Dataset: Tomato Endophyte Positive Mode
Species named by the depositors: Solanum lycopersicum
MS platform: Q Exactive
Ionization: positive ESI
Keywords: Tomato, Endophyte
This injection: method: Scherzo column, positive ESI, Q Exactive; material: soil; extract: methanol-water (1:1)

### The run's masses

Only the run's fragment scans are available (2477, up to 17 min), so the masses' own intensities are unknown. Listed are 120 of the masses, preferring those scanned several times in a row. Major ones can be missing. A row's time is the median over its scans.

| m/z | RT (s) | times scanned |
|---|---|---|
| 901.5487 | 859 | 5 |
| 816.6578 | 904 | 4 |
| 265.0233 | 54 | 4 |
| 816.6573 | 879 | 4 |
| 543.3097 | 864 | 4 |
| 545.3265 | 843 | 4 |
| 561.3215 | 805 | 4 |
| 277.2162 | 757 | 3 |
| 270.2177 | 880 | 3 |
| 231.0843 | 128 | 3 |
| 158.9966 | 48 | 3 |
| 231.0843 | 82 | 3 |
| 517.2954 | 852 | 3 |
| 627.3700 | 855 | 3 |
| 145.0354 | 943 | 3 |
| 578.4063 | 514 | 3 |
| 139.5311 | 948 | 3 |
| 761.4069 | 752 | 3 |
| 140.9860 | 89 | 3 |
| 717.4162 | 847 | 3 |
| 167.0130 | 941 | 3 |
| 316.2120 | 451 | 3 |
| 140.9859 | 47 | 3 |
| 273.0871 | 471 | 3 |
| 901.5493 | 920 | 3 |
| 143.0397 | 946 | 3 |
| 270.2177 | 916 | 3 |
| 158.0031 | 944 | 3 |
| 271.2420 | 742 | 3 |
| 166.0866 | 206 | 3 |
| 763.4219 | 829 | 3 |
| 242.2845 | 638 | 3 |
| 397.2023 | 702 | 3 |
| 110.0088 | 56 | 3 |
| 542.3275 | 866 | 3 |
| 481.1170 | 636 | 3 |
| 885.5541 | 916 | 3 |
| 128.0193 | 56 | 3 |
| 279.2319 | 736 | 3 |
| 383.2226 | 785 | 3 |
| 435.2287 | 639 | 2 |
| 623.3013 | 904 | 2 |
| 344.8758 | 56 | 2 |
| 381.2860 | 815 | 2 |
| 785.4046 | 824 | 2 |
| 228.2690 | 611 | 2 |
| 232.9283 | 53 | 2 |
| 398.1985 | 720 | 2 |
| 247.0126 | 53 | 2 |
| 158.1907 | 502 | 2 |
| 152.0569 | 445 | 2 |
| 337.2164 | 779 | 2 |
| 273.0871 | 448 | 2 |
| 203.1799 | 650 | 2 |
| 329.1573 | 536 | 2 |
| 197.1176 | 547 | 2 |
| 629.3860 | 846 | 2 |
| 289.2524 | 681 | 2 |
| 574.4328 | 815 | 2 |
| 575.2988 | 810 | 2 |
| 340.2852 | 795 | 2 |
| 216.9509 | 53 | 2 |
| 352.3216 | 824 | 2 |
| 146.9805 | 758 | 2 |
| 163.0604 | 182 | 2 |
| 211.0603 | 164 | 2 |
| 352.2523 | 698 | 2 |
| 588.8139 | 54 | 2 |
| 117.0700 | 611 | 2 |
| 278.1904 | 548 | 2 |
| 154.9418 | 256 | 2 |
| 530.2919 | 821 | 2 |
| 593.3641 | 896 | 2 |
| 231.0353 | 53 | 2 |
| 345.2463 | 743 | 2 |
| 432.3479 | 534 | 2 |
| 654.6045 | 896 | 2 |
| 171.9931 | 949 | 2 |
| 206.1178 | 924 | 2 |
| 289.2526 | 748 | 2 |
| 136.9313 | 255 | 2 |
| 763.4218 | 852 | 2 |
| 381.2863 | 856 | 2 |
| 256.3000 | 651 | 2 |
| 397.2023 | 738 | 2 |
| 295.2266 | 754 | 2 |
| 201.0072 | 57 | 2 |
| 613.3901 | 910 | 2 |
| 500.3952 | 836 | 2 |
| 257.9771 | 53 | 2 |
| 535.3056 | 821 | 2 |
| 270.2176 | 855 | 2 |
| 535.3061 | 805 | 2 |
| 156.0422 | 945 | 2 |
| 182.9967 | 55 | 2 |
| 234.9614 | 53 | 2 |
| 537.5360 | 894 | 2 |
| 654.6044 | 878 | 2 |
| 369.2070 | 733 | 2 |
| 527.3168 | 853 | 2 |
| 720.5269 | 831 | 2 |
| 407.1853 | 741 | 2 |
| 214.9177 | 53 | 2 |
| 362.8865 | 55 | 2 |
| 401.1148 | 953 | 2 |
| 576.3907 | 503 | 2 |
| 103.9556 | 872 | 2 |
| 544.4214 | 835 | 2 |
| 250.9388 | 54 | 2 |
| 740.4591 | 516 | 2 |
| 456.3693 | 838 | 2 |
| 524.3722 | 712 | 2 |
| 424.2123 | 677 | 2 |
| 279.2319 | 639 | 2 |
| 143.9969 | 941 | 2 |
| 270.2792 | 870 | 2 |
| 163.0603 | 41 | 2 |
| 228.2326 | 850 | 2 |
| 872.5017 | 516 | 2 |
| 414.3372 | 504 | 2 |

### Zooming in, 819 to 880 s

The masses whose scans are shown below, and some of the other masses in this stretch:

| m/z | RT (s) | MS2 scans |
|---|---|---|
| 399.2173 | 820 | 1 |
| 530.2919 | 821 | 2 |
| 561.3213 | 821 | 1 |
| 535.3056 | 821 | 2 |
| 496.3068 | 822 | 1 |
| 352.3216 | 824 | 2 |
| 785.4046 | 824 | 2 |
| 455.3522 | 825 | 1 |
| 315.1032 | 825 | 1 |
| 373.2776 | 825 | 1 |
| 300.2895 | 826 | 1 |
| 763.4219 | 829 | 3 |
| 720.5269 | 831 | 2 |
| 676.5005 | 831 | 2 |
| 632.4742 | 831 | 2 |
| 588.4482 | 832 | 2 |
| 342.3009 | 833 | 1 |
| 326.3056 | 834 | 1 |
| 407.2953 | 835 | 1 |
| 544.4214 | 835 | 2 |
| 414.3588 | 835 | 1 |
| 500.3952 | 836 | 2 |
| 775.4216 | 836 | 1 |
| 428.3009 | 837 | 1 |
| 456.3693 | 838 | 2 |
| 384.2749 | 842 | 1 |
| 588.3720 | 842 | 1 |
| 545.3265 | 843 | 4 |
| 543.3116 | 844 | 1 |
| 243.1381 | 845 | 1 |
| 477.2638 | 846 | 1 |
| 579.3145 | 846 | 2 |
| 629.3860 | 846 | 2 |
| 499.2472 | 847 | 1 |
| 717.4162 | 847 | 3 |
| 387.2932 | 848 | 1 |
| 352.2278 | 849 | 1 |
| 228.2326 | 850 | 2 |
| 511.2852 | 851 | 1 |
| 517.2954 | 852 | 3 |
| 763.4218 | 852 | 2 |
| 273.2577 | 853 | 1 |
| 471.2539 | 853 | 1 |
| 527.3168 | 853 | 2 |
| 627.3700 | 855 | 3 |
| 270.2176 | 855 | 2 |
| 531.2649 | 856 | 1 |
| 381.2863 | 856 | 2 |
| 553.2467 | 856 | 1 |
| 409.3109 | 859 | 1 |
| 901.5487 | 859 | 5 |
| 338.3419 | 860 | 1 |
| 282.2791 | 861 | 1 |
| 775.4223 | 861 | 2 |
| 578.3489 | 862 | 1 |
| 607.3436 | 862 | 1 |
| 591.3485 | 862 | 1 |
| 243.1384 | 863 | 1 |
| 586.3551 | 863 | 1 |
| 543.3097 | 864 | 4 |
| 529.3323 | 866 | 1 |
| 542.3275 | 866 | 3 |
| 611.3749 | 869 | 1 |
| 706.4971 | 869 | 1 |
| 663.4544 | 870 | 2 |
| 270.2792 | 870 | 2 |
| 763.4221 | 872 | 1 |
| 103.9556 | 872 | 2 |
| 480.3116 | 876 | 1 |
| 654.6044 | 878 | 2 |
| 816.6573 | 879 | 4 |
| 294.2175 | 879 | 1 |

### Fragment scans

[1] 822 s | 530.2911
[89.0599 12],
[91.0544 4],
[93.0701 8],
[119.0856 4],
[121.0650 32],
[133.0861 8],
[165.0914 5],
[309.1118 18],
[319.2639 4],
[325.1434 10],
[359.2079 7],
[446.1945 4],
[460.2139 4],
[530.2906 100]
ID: Low-mass fragments fit 133.0861 C6H13O3+, 121.0650 C8H9O+, 119.0856 C9H11+, 93.0701 C7H9+, 91.0544 C7H7+, 89.0599 C4H9O2+. Often a marker: 133.0861 (polyethylene glycol unit), 89.0599 (polyethylene glycol unit); isomers are possible.

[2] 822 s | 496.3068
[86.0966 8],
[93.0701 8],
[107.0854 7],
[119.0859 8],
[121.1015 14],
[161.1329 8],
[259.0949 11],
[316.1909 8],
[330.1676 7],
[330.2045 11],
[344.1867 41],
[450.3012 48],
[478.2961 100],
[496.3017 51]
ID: Losses from the precursor: H2O to 478.2961, CH2O2 to 450.3012. Low-mass fragments fit 161.1329 C12H17+, 121.1015 C9H13+, 119.0859 C9H11+, 107.0854 C8H11+, 93.0701 C7H9+, 86.0966 C5H12N+.

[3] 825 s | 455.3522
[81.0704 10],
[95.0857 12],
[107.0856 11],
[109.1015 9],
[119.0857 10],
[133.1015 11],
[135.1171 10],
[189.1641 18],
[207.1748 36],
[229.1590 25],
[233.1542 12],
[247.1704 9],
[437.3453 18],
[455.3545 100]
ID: Ion formula C30H47O3+; adduct and structure open. Class: Prenol lipids.
Peaks: m/z 81.0704 C6H9+; m/z 95.0857 C7H11+; m/z 107.0856 C8H11+; m/z 109.1015 C8H13+; m/z 119.0857 C9H11+; m/z 133.1015 C10H13+; m/z 135.1171 C10H15+; m/z 189.1641 C14H21+; m/z 207.1748 C14H23O+; m/z 229.1590 C16H21O+; m/z 233.1542 C15H21O2+; m/z 247.1704 C16H23O2+; m/z 455.3545 C30H47O3+ precursor

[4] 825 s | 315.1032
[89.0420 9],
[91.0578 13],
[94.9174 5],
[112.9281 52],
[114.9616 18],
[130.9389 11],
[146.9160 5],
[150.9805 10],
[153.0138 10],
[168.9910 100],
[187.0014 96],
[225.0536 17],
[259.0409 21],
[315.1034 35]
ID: [M+H]+ of C12H27OPS3, probably Tribufos, CCCCSP(=O)(SCCCC)SCCCC.
Candidates for C12H27OPS3 [M+H]+, with the chance of each: Tribufos, CCCCSP(=O)(SCCCC)SCCCC (0.72); none of these (0.28)
Peaks: m/z 112.9281 H2OPS2+; m/z 168.9910 C4H10OPS2+; m/z 225.0536 C8H18OPS2+ loss of C4H10S; m/z 259.0409 C8H20OPS3+ loss of C4H8; m/z 315.1034 C12H28OPS3+ precursor

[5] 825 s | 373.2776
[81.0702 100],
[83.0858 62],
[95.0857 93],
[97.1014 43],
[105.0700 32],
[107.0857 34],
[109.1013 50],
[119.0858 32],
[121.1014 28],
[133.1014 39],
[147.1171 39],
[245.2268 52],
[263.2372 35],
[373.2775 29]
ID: Low-mass fragments fit 147.1171 C11H15+, 133.1014 C10H13+, 121.1014 C9H13+, 119.0858 C9H11+, 109.1013 C8H13+, 107.0857 C8H11+, 105.0700 C8H9+, 97.1014 C7H13+, 95.0857 C7H11+, 83.0858 C6H11+, 81.0702 C6H9+. Formula candidates: C21H41O3S+, score 0.49.

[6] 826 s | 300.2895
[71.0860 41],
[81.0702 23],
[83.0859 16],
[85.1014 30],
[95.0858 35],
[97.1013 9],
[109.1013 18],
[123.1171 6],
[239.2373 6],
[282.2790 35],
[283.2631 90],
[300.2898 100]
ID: Likely Palmitoylethanolamide, CCCCCCCCCCCCCCCC(=O)NCCO or a close isomer (C18H37NO2, [M+H]+). Class: Organonitrogen compounds.
Peaks: m/z 71.0860 C5H11+; m/z 81.0702 C6H9+; m/z 83.0859 C6H11+; m/z 85.1014 C6H13+; m/z 95.0858 C7H11+; m/z 97.1013 C7H13+; m/z 109.1013 C8H13+; m/z 123.1171 C9H15+; m/z 239.2373 C16H31O+ loss of C2H7NO; m/z 282.2790 C18H36NO+ loss of H2O; m/z 283.2631 C18H35O2+ loss of NH3; m/z 300.2898 C18H38NO2+ precursor

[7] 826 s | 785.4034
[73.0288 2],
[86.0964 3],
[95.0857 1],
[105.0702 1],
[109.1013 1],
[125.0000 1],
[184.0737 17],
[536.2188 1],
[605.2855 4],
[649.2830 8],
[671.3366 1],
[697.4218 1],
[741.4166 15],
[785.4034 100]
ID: Losses from the precursor: CO2 to 741.4166. Low-mass fragments fit 109.1013 C8H13+, 105.0702 C8H9+, 95.0857 C7H11+, 86.0964 C5H12N+, 73.0288 C3H5O2+.

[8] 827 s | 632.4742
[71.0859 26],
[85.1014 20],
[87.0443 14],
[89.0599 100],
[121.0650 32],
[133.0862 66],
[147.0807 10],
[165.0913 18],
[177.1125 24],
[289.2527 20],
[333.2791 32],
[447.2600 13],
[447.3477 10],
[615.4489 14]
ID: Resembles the [M+NH4]+ spectrum of Nonoxynol-9 (CCCCCCCCCc1ccc(OCCOCCOCCOCCOCCOCCOCCOCCOCCO)cc1, m/z 634.4525); the precursor differs by +CH2 -O. So [M+NH4]+ of C34H62O9. The scaffold is a hypothesis.
Peaks: m/z 71.0859 C5H11+; m/z 85.1014 C6H13+; m/z 87.0443 C4H7O2+; m/z 121.0650 C8H9O+; m/z 147.0807 C10H11O+; m/z 165.0913 C10H13O2+; m/z 289.2527 C20H33O+; m/z 333.2791 C22H37O2+; m/z 615.4489 C34H63O9+ loss of NH3

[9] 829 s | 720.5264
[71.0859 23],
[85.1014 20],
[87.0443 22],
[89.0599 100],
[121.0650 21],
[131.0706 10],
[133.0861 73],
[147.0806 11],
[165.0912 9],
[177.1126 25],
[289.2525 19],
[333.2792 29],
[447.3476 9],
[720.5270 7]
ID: Tentative composition C38H74NO11+.
Candidates for C38H70O11 [M+NH4]+, with the chance of each: CCCCCCCCCCCCc1ccc(OCCOCCOCCOCCOCCOCCOCCOCCOCCOCCO)cc1 (in silico) (0.22); none of these (0.78)
Peaks: m/z 71.0859 C5H11+; m/z 85.1014 C6H13+; m/z 87.0443 C4H7O2+; m/z 121.0650 C8H9O+; m/z 131.0706 C6H11O3+; m/z 147.0806 C10H11O+; m/z 165.0912 C10H13O2+; m/z 289.2525 C20H33O+; m/z 333.2792 C22H37O2+; m/z 720.5270 C38H74NO11+ precursor

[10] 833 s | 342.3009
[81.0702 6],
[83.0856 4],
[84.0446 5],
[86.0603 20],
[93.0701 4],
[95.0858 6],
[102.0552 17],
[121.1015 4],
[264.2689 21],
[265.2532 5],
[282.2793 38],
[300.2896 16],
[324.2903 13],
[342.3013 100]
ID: Ion formula C20H40NO3+; adduct and structure open.
Peaks: m/z 81.0702 C6H9+; m/z 83.0856 C6H11+; m/z 84.0446 C4H6NO+; m/z 86.0603 C4H8NO+; m/z 93.0701 C7H9+; m/z 95.0858 C7H11+; m/z 102.0552 C4H8NO2+; m/z 121.1015 C9H13+; m/z 264.2689 C18H34N+ loss of C2H6O3; m/z 265.2532 C18H33O+ loss of C2H7NO2; m/z 282.2793 C18H36NO+ loss of C2H4O2; m/z 300.2896 C18H38NO2+ loss of C2H2O; m/z 324.2903 C20H38NO2+ loss of H2O; m/z 342.3013 C20H40NO3+ precursor

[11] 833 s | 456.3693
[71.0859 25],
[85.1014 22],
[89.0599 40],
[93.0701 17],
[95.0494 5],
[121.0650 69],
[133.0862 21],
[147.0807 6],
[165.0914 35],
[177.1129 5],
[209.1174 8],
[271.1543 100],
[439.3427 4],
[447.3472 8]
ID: Likely formula C26H46O5 ([M+NH4]+, ion C26H50NO5+).
Peaks: m/z 71.0859 C5H11+; m/z 85.1014 C6H13+; m/z 93.0701 C7H9+; m/z 95.0494 C6H7O+; m/z 121.0650 C8H9O+; m/z 147.0807 C10H11O+; m/z 165.0914 C10H13O2+; m/z 209.1174 C12H17O3+; m/z 271.1543 C14H23O5+; m/z 439.3427 C26H47O5+ loss of NH3

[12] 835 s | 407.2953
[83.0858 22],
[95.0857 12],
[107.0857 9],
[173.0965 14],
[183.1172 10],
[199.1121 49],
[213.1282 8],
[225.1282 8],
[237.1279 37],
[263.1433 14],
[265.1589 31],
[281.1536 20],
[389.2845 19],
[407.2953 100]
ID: Ion formula C28H39O2+; adduct and structure open.
Peaks: m/z 83.0858 C6H11+; m/z 95.0857 C7H11+; m/z 107.0857 C8H11+; m/z 173.0965 C12H13O+; m/z 183.1172 C14H15+; m/z 199.1121 C14H15O+; m/z 213.1282 C15H17O+; m/z 225.1282 C16H17O+; m/z 237.1279 C17H17O+; m/z 263.1433 C19H19O+; m/z 265.1589 C19H21O+; m/z 281.1536 C19H21O2+; m/z 389.2845 C28H37O+ loss of H2O; m/z 407.2953 C28H39O2+ precursor

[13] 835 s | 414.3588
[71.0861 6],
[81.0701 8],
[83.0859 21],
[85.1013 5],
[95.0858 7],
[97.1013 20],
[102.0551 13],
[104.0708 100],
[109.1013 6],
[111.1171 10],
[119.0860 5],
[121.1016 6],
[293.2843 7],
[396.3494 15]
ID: Ion formula C24H48NO4+; adduct and structure open. Class: Carboxylic acids and derivatives.
Peaks: m/z 71.0861 C5H11+; m/z 81.0701 C6H9+; m/z 83.0859 C6H11+; m/z 85.1013 C6H13+; m/z 95.0858 C7H11+; m/z 97.1013 C7H13+; m/z 102.0551 C4H8NO2+; m/z 104.0708 C4H10NO2+; m/z 109.1013 C8H13+; m/z 111.1171 C8H15+; m/z 119.0860 C9H11+; m/z 121.1016 C9H13+; m/z 293.2843 C20H37O+; m/z 396.3494 C24H46NO3+ loss of H2O

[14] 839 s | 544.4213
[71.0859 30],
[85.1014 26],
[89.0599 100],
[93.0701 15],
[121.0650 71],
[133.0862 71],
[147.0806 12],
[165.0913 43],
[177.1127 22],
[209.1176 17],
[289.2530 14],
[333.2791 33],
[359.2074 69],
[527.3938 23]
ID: Likely formula C30H54O7 ([M+NH4]+, ion C30H58NO7+). Class: Benzene and substituted derivatives.
Peaks: m/z 71.0859 C5H11+; m/z 85.1014 C6H13+; m/z 93.0701 C7H9+; m/z 121.0650 C8H9O+; m/z 147.0806 C10H11O+; m/z 165.0913 C10H13O2+; m/z 209.1176 C12H17O3+; m/z 289.2530 C20H33O+; m/z 359.2074 C18H31O7+; m/z 527.3938 C30H55O7+ loss of NH3

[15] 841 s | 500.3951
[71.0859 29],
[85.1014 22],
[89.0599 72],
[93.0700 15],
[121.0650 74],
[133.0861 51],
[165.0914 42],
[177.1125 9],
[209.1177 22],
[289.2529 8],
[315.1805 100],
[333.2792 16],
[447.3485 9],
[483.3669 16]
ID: Ion formula C28H54NO6+; adduct and structure open. Class: Benzene and substituted derivatives.
Peaks: m/z 71.0859 C5H11+; m/z 85.1014 C6H13+; m/z 93.0700 C7H9+; m/z 121.0650 C8H9O+; m/z 165.0914 C10H13O2+; m/z 209.1177 C12H17O3+; m/z 315.1805 C16H27O6+; m/z 447.3485 C28H47O4+ loss of 2 H2O + NH3; m/z 483.3669 C28H51O6+ loss of NH3

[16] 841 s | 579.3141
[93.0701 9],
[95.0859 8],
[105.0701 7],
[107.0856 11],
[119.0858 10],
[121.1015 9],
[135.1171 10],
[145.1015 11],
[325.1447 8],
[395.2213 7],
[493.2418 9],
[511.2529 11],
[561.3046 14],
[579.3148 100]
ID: Losses from the precursor: H2O to 561.3046, C5H8 to 511.2529. Low-mass fragments fit 145.1015 C11H13+, 135.1171 C10H15+, 121.1015 C9H13+, 119.0858 C9H11+, 107.0856 C8H11+, 105.0701 C8H9+, 95.0859 C7H11+, 93.0701 C7H9+. Formula candidates: C35H47O5S+, score 0.26.

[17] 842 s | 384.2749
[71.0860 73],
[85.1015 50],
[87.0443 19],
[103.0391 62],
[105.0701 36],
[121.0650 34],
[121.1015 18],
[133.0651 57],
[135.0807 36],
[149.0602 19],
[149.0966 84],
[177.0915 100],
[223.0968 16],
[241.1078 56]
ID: Likely formula C21H34O5 ([M+NH4]+, ion C21H38NO5+).
Peaks: m/z 71.0860 C5H11+; m/z 85.1015 C6H13+; m/z 87.0443 C4H7O2+; m/z 103.0391 C4H7O3+; m/z 105.0701 C8H9+; m/z 121.0650 C8H9O+; m/z 121.1015 C9H13+; m/z 133.0651 C9H9O+; m/z 135.0807 C9H11O+; m/z 149.0602 C9H9O2+; m/z 149.0966 C10H13O+; m/z 177.0915 C11H13O2+; m/z 241.1078 C12H17O5+

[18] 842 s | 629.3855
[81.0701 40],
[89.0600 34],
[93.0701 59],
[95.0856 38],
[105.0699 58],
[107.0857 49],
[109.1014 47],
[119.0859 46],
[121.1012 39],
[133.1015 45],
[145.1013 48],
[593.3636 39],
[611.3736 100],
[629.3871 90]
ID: Tentative composition C40H53O6+. This ion alone may not settle the call.
Peaks: m/z 81.0701 C6H9+; m/z 93.0701 C7H9+; m/z 95.0856 C7H11+; m/z 105.0699 C8H9+; m/z 107.0857 C8H11+; m/z 109.1014 C8H13+; m/z 119.0859 C9H11+; m/z 121.1012 C9H13+; m/z 133.1015 C10H13+; m/z 145.1013 C11H13+; m/z 593.3636 C40H49O4+ loss of 2 H2O; m/z 611.3736 C40H51O5+ loss of H2O; m/z 629.3871 C40H53O6+ precursor

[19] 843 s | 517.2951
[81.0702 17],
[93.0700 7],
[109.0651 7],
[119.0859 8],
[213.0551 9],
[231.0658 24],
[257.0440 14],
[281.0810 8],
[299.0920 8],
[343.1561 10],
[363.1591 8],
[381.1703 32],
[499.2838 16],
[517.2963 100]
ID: Tentative composition C33H41O5+.
Peaks: m/z 81.0702 C6H9+; m/z 93.0700 C7H9+; m/z 109.0651 C7H9O+; m/z 119.0859 C9H11+; m/z 213.0551 C13H9O3+; m/z 231.0658 C13H11O4+; m/z 257.0440 C14H9O5+; m/z 281.0810 C17H13O4+; m/z 299.0920 C17H15O5+; m/z 343.1561 C20H23O5+; m/z 363.1591 C23H23O4+; m/z 381.1703 C23H25O5+; m/z 499.2838 C33H39O4+ loss of H2O; m/z 517.2963 C33H41O5+ precursor

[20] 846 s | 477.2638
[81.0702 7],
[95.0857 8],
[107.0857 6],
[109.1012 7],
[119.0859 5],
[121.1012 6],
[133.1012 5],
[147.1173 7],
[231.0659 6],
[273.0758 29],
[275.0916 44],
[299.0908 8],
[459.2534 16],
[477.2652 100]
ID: Formula only (level 4): ion C30H37O5+; adduct uncertain.
Peaks: m/z 81.0702 C6H9+; m/z 95.0857 C7H11+; m/z 107.0857 C8H11+; m/z 109.1012 C8H13+; m/z 119.0859 C9H11+; m/z 121.1012 C9H13+; m/z 133.1012 C10H13+; m/z 147.1173 C11H15+; m/z 231.0659 C13H11O4+; m/z 273.0758 C15H13O5+; m/z 275.0916 C15H15O5+; m/z 299.0908 C17H15O5+; m/z 459.2534 C30H35O4+ loss of H2O; m/z 477.2652 C30H37O5+ precursor

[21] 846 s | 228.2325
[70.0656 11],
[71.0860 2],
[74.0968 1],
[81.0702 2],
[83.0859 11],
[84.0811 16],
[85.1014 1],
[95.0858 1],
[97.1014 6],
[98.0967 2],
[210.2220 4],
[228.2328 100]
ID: Likely formula C14H29NO ([M+H]+, ion C14H30NO+).
Candidates for C14H29NO [M+H]+, with the chance of each: N-tetradecylidenehydroxylamine, CCCCCCCCCCCCCC=NO (0.15); none of these (0.85)
Peaks: m/z 70.0656 C4H8N+; m/z 71.0860 C5H11+; m/z 81.0702 C6H9+; m/z 83.0859 C6H11+; m/z 84.0811 C5H10N+; m/z 85.1014 C6H13+; m/z 95.0858 C7H11+; m/z 97.1014 C7H13+; m/z 98.0967 C6H12N+; m/z 210.2220 C14H28N+ loss of H2O; m/z 228.2328 C14H30NO+ precursor

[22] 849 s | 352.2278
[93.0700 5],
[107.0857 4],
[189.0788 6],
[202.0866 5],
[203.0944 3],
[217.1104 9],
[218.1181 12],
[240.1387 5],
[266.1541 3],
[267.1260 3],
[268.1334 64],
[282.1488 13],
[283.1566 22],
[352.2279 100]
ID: Likely formula C23H29NO2 ([M+H]+, ion C23H30NO2+).
Peaks: m/z 93.0700 C7H9+; m/z 107.0857 C8H11+; m/z 202.0866 C12H12NO2+; m/z 217.1104 C13H15NO2+•; m/z 218.1181 C13H16NO2+; m/z 240.1387 C16H18NO+; m/z 266.1541 C18H20NO+ loss of C5H10O; m/z 268.1334 C17H18NO2+ loss of C6H12; m/z 282.1488 C18H20NO2+ loss of C5H10; m/z 283.1566 C18H21NO2+•; m/z 352.2279 C23H30NO2+ precursor

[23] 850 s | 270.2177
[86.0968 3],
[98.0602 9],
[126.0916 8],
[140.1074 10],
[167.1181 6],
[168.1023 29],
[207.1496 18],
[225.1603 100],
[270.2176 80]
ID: Likely formula C14H27N3O2 ([M+H]+, ion C14H28N3O2+).
Peaks: m/z 98.0602 C5H8NO+; m/z 126.0916 C7H12NO+; m/z 140.1074 C8H14NO+; m/z 167.1181 C9H15N2O+; m/z 168.1023 C9H14NO2+; m/z 207.1496 C12H19N2O+; m/z 225.1603 C12H21N2O2+ loss of C2H7N; m/z 270.2176 C14H28N3O2+ precursor

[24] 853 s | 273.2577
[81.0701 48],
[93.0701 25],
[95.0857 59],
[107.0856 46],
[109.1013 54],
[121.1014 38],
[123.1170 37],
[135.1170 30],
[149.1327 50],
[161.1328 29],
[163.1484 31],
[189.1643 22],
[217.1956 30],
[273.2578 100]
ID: Ion formula C20H33+; adduct and structure open.
Peaks: m/z 81.0701 C6H9+; m/z 93.0701 C7H9+; m/z 95.0857 C7H11+; m/z 107.0856 C8H11+; m/z 109.1013 C8H13+; m/z 121.1014 C9H13+; m/z 123.1170 C9H15+; m/z 135.1170 C10H15+; m/z 149.1327 C11H17+; m/z 161.1328 C12H17+; m/z 163.1484 C12H19+; m/z 189.1643 C14H21+ loss of C6H12; m/z 217.1956 C16H25+ loss of C4H8; m/z 273.2578 C20H33+ precursor

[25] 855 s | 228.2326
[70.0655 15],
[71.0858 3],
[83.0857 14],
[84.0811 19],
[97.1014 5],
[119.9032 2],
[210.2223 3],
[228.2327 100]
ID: Likely formula C14H29NO ([M+H]+, ion C14H30NO+).
Candidates for C14H29NO [M+H]+, with the chance of each: N-tetradecylidenehydroxylamine, CCCCCCCCCCCCCC=NO (0.15); none of these (0.85)
Peaks: m/z 70.0655 C4H8N+; m/z 71.0858 C5H11+; m/z 83.0857 C6H11+; m/z 84.0811 C5H10N+; m/z 97.1014 C7H13+; m/z 210.2223 C14H28N+ loss of H2O; m/z 228.2327 C14H30NO+ precursor

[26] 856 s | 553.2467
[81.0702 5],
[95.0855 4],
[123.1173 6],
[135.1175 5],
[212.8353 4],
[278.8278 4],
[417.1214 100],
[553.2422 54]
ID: Formula candidates: C28H41O9S+, score 0.53. The first would be C28H40O9S as [M+H]+. Under C28H41O9S+: fragments: 417.1214 C18H25O9S+, 135.1175 C10H15+, 123.1173 C9H15+, 95.0855 C7H11+, 81.0702 C6H9+.

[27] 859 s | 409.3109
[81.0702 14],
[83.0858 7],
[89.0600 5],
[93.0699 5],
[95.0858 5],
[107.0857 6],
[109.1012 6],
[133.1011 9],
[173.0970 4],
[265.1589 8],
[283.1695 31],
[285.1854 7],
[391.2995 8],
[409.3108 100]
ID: Ion formula C28H41O2+; adduct and structure open. Class: Steroids and steroid derivatives.
Peaks: m/z 81.0702 C6H9+; m/z 83.0858 C6H11+; m/z 93.0699 C7H9+; m/z 95.0858 C7H11+; m/z 107.0857 C8H11+; m/z 109.1012 C8H13+; m/z 133.1011 C10H13+; m/z 173.0970 C12H13O+; m/z 265.1589 C19H21O+; m/z 283.1695 C19H23O2+; m/z 285.1854 C19H25O2+; m/z 391.2995 C28H39O+ loss of H2O; m/z 409.3108 C28H41O2+ precursor

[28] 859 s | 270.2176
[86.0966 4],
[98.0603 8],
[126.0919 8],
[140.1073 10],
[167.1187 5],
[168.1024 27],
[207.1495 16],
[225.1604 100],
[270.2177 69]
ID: Likely formula C14H27N3O2 ([M+H]+, ion C14H28N3O2+).
Peaks: m/z 86.0966 C5H12N+; m/z 98.0603 C5H8NO+; m/z 126.0919 C7H12NO+; m/z 140.1073 C8H14NO+; m/z 167.1187 C9H15N2O+; m/z 168.1024 C9H14NO2+; m/z 207.1495 C12H19N2O+; m/z 225.1604 C12H21N2O2+ loss of C2H7N; m/z 270.2177 C14H28N3O2+ precursor

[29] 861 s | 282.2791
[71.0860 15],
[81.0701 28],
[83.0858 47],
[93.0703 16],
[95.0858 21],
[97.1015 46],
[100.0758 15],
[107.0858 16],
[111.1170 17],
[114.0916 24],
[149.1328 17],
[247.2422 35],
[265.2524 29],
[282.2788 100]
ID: Tentative: FA 18:1 amide (C18H35NO, [M+H]+). Compound class: fatty acid amide.
Peaks: m/z 71.0860 C5H11+; m/z 81.0701 C6H9+; m/z 83.0858 C6H11+; m/z 93.0703 C7H9+; m/z 95.0858 C7H11+; m/z 97.1015 C7H13+; m/z 100.0758 C5H10NO+; m/z 107.0858 C8H11+; m/z 111.1170 C8H15+; m/z 114.0916 C6H12NO+; m/z 149.1328 C11H17+; m/z 247.2422 C18H31+ loss of H2O + NH3; m/z 265.2524 C18H33O+ loss of NH3; m/z 282.2788 C18H36NO+ precursor

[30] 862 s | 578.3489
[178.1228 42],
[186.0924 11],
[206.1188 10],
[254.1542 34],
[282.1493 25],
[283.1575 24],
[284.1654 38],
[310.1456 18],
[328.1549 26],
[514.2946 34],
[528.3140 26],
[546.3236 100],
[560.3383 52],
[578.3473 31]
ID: Tentative composition C35H48NO6+. Class: Azepines.
Peaks: m/z 178.1228 C11H16NO+; m/z 186.0924 C12H12NO+; m/z 206.1188 C12H16NO2+; m/z 254.1542 C17H20NO+; m/z 282.1493 C18H20NO2+; m/z 283.1575 C18H21NO2+•; m/z 284.1654 C18H22NO2+; m/z 310.1456 C19H20NO3+; m/z 328.1549 C19H22NO4+; m/z 514.2946 C33H40NO4+; m/z 528.3140 C34H42NO4+; m/z 546.3236 C34H44NO5+ loss of CH4O; m/z 560.3383 C35H46NO5+ loss of H2O; m/z 578.3473 C35H48NO6+ precursor

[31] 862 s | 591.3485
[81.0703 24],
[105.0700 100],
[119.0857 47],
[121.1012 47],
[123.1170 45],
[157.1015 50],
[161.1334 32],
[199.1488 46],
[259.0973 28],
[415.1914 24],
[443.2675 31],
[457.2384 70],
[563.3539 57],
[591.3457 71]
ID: Losses from the precursor: CO to 563.3539. Formula candidates: C40H47O4+, score 0.51; C28H51N2O11+, score 0.15. The first would be C40H46O4 as [M+H]+. Under C40H47O4+: fragments: 563.3539 C39H47O3+, 457.2384 C30H33O4+, 415.1914 C27H27O4+, 259.0973 C15H15O4+, 199.1488 C15H19+, 161.1334 C12H17+, 157.1015 C12H13+, 123.1170 C9H15+, 121.1012 C9H13+, 119.0857 C9H11+, 105.0700 C8H9+, 81.0703 C6H9+.

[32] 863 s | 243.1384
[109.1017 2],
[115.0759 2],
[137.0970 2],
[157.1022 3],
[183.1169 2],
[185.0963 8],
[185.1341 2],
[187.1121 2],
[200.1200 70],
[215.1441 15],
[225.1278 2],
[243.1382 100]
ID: Ion formula C16H19O2+; adduct and structure open.
Peaks: m/z 157.1022 C12H13+ loss of C4H6O2; m/z 185.0963 C13H13O+ loss of C3H6O; m/z 200.1200 C14H16O+•; m/z 215.1441 C15H19O+ loss of CO; m/z 243.1382 C16H19O2+ precursor

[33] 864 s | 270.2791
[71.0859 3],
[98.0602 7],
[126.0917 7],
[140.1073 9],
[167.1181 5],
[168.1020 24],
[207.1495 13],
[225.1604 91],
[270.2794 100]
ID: No confident match or formula.

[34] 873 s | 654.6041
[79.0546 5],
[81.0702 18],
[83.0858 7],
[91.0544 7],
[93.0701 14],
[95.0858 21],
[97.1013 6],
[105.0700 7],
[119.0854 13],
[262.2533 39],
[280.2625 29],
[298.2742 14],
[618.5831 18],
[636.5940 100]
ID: Ion formula C40H80NO5+; adduct and structure open.
Peaks: m/z 79.0546 C6H7+; m/z 81.0702 C6H9+; m/z 83.0858 C6H11+; m/z 91.0544 C7H7+; m/z 93.0701 C7H9+; m/z 95.0858 C7H11+; m/z 97.1013 C7H13+; m/z 105.0700 C8H9+; m/z 119.0854 C9H11+; m/z 262.2533 C18H32N+; m/z 298.2742 C18H36NO2+; m/z 618.5831 C40H76NO3+ loss of 2 H2O; m/z 636.5940 C40H78NO4+ loss of H2O

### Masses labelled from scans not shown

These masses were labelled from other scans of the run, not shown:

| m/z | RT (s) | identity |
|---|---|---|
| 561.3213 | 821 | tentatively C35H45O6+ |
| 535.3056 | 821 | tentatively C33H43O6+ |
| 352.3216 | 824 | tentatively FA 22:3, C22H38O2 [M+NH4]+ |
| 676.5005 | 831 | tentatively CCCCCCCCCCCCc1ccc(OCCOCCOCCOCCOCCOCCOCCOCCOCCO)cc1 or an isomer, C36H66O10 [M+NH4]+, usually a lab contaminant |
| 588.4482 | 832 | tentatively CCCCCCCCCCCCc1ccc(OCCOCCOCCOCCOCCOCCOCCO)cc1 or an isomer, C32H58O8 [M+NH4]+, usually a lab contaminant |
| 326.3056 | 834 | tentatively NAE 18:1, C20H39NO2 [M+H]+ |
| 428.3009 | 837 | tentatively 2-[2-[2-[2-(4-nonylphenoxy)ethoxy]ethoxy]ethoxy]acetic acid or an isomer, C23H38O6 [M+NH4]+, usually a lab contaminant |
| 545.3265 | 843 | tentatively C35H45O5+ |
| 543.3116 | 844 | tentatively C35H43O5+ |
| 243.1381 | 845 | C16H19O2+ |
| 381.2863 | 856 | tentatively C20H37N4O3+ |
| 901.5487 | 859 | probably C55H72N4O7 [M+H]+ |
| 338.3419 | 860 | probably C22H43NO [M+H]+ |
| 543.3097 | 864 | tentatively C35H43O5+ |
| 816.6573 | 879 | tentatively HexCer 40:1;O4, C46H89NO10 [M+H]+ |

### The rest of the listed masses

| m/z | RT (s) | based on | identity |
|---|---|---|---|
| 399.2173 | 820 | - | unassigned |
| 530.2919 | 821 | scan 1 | unassigned |
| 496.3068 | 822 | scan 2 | unassigned |
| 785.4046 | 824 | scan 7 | unassigned |
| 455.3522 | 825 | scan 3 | C30H47O3+ |
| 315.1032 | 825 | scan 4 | likely Tribufos, C12H27OPS3 [M+H]+ |
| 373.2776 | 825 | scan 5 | unassigned |
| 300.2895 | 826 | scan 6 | likely Palmitoylethanolamide or an isomer, C18H37NO2 [M+H]+ |
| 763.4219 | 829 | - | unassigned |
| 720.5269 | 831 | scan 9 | tentatively C38H74NO11+, in a PEG-type series, so probably a contaminant |
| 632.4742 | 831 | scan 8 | probably C34H62O9 [M+NH4]+, in a PEG-type series, so probably a contaminant |
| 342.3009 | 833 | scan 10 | C20H40NO3+ |
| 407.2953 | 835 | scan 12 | C28H39O2+ |
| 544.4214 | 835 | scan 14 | probably C30H54O7 [M+NH4]+, in a PEG-type series, so probably a contaminant |
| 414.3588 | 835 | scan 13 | C24H48NO4+ |
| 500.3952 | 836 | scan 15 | C28H54NO6+, in a PEG-type series, so probably a contaminant |
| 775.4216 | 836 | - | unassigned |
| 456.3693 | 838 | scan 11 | probably C26H46O5 [M+NH4]+, in a PEG-type series, so probably a contaminant |
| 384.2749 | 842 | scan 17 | probably C21H34O5 [M+NH4]+ |
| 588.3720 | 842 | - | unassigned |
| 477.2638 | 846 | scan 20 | C30H37O5+ |
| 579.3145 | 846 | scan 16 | unassigned |
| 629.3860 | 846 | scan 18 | tentatively C40H53O6+ |
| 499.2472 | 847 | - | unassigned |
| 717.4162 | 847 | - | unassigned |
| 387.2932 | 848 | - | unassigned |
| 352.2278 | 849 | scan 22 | probably C23H29NO2 [M+H]+ |
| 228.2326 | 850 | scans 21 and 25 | probably C14H29NO [M+H]+ |
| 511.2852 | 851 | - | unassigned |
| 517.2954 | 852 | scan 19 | tentatively C33H41O5+ |
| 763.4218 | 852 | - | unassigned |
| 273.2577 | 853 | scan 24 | C20H33+ |
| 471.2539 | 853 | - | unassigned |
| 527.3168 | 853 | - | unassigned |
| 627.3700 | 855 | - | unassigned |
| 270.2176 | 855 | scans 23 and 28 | probably C14H27N3O2 [M+H]+ |
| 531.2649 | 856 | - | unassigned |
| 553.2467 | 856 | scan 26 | unassigned |
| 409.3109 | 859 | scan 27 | C28H41O2+ |
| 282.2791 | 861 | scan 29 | tentatively FA 18:1 amide or an isomer, C18H35NO [M+H]+, usually a lab contaminant |
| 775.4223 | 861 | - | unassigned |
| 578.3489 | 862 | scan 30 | tentatively C35H48NO6+ |
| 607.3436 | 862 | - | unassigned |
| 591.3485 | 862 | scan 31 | unassigned |
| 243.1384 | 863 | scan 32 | C16H19O2+ |
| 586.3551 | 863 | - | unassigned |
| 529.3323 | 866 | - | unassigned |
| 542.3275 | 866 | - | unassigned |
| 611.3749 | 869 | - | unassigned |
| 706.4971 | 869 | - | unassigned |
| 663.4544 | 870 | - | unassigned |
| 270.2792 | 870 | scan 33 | unassigned |
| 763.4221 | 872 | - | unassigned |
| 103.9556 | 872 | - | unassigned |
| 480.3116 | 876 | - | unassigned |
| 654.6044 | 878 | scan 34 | C40H80NO5+ |
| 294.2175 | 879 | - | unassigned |